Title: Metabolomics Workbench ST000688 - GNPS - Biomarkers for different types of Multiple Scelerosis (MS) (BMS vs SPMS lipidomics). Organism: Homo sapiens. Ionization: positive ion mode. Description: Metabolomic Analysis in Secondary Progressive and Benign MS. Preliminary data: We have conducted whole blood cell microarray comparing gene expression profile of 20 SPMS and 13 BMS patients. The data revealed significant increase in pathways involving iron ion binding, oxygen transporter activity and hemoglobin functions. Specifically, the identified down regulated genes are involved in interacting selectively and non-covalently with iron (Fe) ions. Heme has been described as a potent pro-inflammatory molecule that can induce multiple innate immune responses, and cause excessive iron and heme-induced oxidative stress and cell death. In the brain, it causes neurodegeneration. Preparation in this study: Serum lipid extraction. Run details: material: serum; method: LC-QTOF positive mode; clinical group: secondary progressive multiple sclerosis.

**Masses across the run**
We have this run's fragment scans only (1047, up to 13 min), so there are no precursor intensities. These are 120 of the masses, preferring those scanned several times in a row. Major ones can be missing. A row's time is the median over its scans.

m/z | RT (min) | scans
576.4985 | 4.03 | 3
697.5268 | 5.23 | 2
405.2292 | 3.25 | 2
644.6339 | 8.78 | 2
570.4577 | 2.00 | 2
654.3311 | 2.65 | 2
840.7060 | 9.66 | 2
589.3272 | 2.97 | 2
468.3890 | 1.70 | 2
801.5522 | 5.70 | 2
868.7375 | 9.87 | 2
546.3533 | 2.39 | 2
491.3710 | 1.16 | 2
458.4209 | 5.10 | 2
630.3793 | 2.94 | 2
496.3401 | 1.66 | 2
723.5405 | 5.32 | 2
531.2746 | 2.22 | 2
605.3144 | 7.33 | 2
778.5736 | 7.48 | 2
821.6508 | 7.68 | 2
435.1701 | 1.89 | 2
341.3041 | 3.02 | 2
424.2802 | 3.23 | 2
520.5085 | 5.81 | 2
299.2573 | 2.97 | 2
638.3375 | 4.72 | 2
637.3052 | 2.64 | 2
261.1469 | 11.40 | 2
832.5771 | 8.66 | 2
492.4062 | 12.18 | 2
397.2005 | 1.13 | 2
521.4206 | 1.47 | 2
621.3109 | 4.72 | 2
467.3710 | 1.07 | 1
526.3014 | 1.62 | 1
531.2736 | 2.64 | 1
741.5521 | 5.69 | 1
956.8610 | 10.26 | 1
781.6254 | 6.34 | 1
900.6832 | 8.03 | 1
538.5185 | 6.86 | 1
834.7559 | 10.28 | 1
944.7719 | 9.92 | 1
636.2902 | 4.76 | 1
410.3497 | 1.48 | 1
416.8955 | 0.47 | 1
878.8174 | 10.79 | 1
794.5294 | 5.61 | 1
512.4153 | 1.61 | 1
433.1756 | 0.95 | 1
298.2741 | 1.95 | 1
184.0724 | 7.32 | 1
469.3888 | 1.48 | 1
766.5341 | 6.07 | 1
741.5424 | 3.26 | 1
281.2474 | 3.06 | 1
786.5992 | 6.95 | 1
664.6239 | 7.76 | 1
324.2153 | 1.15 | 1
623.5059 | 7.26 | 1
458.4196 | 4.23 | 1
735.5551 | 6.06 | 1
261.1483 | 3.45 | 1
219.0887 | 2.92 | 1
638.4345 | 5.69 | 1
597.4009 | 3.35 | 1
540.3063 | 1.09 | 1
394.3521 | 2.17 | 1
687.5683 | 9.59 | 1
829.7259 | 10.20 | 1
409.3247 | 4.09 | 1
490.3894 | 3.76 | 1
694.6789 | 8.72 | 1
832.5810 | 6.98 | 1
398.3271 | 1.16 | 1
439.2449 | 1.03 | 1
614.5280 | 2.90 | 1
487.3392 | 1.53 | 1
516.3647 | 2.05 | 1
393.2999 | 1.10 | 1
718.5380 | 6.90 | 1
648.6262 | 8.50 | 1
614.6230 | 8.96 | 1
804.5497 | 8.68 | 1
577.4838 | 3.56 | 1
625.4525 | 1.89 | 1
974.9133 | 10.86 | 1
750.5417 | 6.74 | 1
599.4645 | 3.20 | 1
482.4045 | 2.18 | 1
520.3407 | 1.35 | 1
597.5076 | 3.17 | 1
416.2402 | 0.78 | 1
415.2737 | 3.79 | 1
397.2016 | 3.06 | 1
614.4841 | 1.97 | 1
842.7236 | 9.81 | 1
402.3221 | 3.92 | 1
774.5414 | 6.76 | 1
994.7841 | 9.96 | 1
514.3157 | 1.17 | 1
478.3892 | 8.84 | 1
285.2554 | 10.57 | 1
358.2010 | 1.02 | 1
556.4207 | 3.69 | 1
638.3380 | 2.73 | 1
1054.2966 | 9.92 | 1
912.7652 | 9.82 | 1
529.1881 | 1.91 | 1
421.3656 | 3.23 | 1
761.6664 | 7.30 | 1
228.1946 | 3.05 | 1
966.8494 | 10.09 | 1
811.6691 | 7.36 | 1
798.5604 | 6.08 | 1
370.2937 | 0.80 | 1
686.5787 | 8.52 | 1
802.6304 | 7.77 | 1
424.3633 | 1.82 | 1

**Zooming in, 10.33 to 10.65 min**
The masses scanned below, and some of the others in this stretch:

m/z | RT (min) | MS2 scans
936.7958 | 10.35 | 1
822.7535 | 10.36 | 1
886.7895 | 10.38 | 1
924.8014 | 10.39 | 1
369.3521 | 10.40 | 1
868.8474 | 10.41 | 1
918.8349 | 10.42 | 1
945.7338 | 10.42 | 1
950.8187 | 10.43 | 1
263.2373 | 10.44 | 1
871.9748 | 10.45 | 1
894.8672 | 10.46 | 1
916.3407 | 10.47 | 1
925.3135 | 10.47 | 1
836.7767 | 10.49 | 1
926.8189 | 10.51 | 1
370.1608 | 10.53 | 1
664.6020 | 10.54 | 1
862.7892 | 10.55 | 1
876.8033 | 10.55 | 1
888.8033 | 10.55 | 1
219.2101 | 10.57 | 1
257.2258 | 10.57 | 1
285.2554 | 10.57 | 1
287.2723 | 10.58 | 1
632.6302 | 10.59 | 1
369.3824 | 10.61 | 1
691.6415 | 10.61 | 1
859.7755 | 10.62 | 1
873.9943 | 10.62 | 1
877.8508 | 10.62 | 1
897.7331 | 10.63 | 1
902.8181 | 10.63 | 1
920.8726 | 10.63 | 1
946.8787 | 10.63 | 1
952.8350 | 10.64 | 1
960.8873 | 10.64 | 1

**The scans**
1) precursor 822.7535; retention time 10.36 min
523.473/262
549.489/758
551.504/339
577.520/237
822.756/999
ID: [M+NH4]+ of TG 48:1, C51H96O6 (rule-based lipid annotation).

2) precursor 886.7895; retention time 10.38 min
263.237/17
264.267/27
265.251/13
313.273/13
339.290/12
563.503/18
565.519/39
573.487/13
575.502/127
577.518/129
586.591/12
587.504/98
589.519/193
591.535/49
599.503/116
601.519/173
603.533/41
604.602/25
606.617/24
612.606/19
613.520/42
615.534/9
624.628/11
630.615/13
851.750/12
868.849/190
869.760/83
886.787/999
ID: Peaks explained: 601.519 C39H69O4+, 589.519 C38H69O4+, 577.518 C37H69O4+. [M+NH4]+ of TG 53:4, C56H100O6 (rule-based lipid annotation).

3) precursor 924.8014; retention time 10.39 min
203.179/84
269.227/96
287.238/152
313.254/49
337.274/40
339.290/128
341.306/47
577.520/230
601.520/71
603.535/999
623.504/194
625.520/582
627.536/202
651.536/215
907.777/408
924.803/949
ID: Fragments: 907.777 C59H103O6+, 651.536 C43H71O4+, 627.536 C41H71O4+, 625.520 C41H69O4+, 603.535 C39H71O4+, 577.520 C37H69O4+. triacylglycerol; TG 56:6; C59H102O6; [M+NH4]+. Only the total of carbons and double bonds is known.

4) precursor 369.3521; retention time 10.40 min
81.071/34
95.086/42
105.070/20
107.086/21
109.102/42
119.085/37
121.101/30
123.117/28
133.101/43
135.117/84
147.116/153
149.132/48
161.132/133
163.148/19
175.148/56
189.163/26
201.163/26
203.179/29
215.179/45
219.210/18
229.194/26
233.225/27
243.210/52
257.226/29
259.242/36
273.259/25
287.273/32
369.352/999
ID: Assigned ions: 243.210 C18H27+, 175.148 C13H19+, 161.132 C12H17+, 149.132 C11H17+, 147.116 C11H15+, 135.117 C10H15+. The ion is C27H45+.

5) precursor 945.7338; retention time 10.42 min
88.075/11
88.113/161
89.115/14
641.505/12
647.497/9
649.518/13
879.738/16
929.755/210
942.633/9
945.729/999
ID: Appears at about the same time as scan 3, and the two masses fit one molecule, C59H102O6, as [M+NH4]+ there and [M+K]+ here. The ion is then C59H102KO6+.

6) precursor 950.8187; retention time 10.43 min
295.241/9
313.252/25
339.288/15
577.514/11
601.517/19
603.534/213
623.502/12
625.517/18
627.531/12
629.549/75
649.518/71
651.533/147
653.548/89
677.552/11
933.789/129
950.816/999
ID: Fragments: 651.533 C43H71O4+, 603.534 C39H71O4+. Level 3: TG 58:7 | C61H104O6 | [M+NH4]+.

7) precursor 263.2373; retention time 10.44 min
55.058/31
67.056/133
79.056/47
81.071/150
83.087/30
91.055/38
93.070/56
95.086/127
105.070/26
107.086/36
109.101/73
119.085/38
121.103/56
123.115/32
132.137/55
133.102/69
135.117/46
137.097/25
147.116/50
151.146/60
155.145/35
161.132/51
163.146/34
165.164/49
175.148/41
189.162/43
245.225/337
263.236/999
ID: Neutral losses: H2O to 245.225. Fragment formulas: 245.225 C18H29+, 81.071 C6H9+. The ion is C18H31O+.

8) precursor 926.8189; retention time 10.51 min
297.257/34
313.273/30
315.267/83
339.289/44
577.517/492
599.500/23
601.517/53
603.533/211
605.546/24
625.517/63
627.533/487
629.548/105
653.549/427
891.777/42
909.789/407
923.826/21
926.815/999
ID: Assigned product ions: 627.533 C41H71O4+, 577.517 C37H69O4+. Lipid: TG 56:5 (C59H104O6, [M+NH4]+).

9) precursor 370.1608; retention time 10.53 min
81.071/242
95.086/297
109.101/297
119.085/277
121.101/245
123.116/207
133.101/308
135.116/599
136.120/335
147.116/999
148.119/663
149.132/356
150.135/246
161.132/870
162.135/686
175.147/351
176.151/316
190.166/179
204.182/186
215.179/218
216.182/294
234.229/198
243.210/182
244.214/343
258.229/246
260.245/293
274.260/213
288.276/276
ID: Small ions: 161.132 C12H17+, 147.116 C11H15+, 133.101 C10H13+, 109.101 C8H13+, 95.086 C7H11+. No confident formula. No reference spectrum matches.

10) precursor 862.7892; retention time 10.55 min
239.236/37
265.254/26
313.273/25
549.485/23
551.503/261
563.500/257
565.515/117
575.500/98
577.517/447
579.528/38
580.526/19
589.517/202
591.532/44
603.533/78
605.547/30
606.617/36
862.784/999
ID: Fragment formulas: 577.517 C37H69O4+, 551.503 C35H67O4+. triacylglycerol; TG 51:2; C54H100O6; [M+NH4]+.

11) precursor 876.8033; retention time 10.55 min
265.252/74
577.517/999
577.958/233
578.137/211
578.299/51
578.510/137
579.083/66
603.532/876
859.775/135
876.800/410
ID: Assigned ions: 603.532 C39H71O4+, 577.517 C37H69O4+. triacylglycerol; TG 52:2; C55H102O6; [M+NH4]+.

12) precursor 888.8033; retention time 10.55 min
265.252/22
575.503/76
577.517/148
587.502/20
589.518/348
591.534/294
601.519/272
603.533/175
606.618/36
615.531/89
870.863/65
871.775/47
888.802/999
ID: Peaks explained: 591.534 C38H71O4+, 589.518 C38H69O4+. [M+NH4]+ of TG 53:3, C56H102O6 (rule-based lipid annotation).

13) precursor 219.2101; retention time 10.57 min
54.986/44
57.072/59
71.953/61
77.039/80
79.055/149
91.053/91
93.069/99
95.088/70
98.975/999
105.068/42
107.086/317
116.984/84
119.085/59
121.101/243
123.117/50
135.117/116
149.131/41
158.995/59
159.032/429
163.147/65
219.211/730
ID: Fragments: 135.117 C10H15+, 121.101 C9H13+, 107.086 C8H11+, 79.055 C6H7+. Ion formula probably C16H27+.

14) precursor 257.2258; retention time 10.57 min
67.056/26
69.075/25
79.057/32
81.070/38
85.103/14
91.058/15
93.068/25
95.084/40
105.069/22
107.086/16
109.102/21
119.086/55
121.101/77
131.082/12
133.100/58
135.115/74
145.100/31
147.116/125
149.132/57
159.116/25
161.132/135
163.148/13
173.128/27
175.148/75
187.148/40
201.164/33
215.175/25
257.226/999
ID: Fragment formulas: 161.132 C12H17+, 147.116 C11H15+. The ion is C19H29+.
Candidates, with the chance of each:
- 16% Androstane-3,17-diol, CC12CCC3C(CCC4CC(O)CCC43C)C1CCC2O as [M+H-2H2O]+
- 9% CC12CCCC1C1CC=C3CC(O)CCC3(C)C1CC2 as [M+H-H2O]+
- 9% CC12CCCC=C1CCC1C2CCC2(C)C(O)CCC12 as [M+H-H2O]+
- 66% something else

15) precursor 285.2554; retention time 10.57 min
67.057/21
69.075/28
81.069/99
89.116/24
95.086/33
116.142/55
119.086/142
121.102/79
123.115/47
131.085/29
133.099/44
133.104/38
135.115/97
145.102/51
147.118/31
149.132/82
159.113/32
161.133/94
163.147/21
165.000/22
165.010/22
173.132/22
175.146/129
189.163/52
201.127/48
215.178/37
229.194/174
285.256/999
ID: Neutral losses: C4H8 to 229.194. Assigned ions: 229.194 C17H25+, 119.086 C9H11+. Ion formula probably C21H33+.

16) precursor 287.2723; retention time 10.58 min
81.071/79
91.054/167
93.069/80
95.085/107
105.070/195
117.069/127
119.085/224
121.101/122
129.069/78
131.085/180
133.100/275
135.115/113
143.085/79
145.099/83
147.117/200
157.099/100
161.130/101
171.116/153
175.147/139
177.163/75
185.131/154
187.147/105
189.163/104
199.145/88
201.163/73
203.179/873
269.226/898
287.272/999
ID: Assigned product ions: 203.179 C15H23+, 147.117 C11H15+, 133.100 C10H13+, 119.085 C9H11+. The ion is C21H35+.

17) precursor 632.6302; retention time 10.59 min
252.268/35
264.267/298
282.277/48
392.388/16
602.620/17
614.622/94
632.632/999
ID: Peaks explained: 614.622 C42H80NO+, 282.277 C18H36NO+, 264.267 C18H34N+. The fragments point to ceramide: Cer 18:1;O2/24:0, C42H83NO3, [M+H-H2O]+.

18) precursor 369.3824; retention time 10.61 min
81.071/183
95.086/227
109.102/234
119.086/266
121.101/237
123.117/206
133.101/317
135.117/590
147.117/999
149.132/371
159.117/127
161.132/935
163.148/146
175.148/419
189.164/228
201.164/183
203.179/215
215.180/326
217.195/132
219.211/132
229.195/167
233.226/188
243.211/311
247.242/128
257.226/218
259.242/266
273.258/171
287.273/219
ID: Small ions: 161.132 C12H17+, 149.132 C11H17+, 147.117 C11H15+, 135.117 C10H15+, 133.101 C10H13+. Formula candidates: C23H49N2O+, score 0.20. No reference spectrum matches.

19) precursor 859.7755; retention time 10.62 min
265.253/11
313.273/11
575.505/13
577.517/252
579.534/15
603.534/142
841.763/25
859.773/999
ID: Appears at about the same time as scan 11, and the two masses fit one molecule, C55H102O6, as [M+NH4]+ there and [M+H]+ here. The ion is then C55H103O6+.

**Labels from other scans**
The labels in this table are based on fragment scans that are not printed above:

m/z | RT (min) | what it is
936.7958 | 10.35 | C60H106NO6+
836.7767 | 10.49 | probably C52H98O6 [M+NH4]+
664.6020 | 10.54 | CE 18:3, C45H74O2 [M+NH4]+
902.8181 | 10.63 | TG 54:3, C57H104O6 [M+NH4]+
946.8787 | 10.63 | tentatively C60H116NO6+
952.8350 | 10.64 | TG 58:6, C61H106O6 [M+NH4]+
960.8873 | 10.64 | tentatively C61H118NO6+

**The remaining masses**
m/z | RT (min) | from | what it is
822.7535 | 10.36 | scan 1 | TG 48:1, C51H96O6 [M+NH4]+
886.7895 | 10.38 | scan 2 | TG 53:4, C56H100O6 [M+NH4]+
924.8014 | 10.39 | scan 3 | TG 56:6, C59H102O6 [M+NH4]+
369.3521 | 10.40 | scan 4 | C27H45+
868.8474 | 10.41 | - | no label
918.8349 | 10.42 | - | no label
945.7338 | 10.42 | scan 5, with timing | probably [M+K]+ of the molecule that gives 924.8014 (TG 56:6)
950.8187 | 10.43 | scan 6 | TG 58:7, C61H104O6 [M+NH4]+
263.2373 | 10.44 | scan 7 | C18H31O+
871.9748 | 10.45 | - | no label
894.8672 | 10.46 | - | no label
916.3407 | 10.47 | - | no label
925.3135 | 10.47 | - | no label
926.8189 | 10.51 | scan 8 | TG 56:5, C59H104O6 [M+NH4]+
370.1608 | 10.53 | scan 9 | no label
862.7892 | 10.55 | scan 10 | TG 51:2, C54H100O6 [M+NH4]+
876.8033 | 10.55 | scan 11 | TG 52:2, C55H102O6 [M+NH4]+
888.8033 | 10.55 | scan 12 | TG 53:3, C56H102O6 [M+NH4]+
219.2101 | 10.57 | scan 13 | tentatively C16H27+
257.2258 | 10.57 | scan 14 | C19H29+
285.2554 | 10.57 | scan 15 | tentatively C21H33+
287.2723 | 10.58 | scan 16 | C21H35+
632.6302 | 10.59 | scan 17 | Cer 18:1;O2/24:0, C42H83NO3 [M+H-H2O]+
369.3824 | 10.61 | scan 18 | no label
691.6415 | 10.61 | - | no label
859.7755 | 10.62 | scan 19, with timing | probably [M+H]+ of the molecule that gives 876.8033 (TG 52:2)
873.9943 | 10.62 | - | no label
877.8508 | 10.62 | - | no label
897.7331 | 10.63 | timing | probably [M+K]+ of the molecule that gives 876.8033 (TG 52:2)
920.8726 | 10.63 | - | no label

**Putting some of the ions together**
- At 10.39 min, 2 masses probably come from one molecule, TG 56:6 (C59H102O6): 924.8014 [M+NH4]+ and 945.7338 [M+K]+.
- At 10.55 min, 3 masses probably come from one molecule, TG 52:2 (C55H102O6): 876.8033 [M+NH4]+, 859.7755 [M+H]+ and 897.7331 [M+K]+.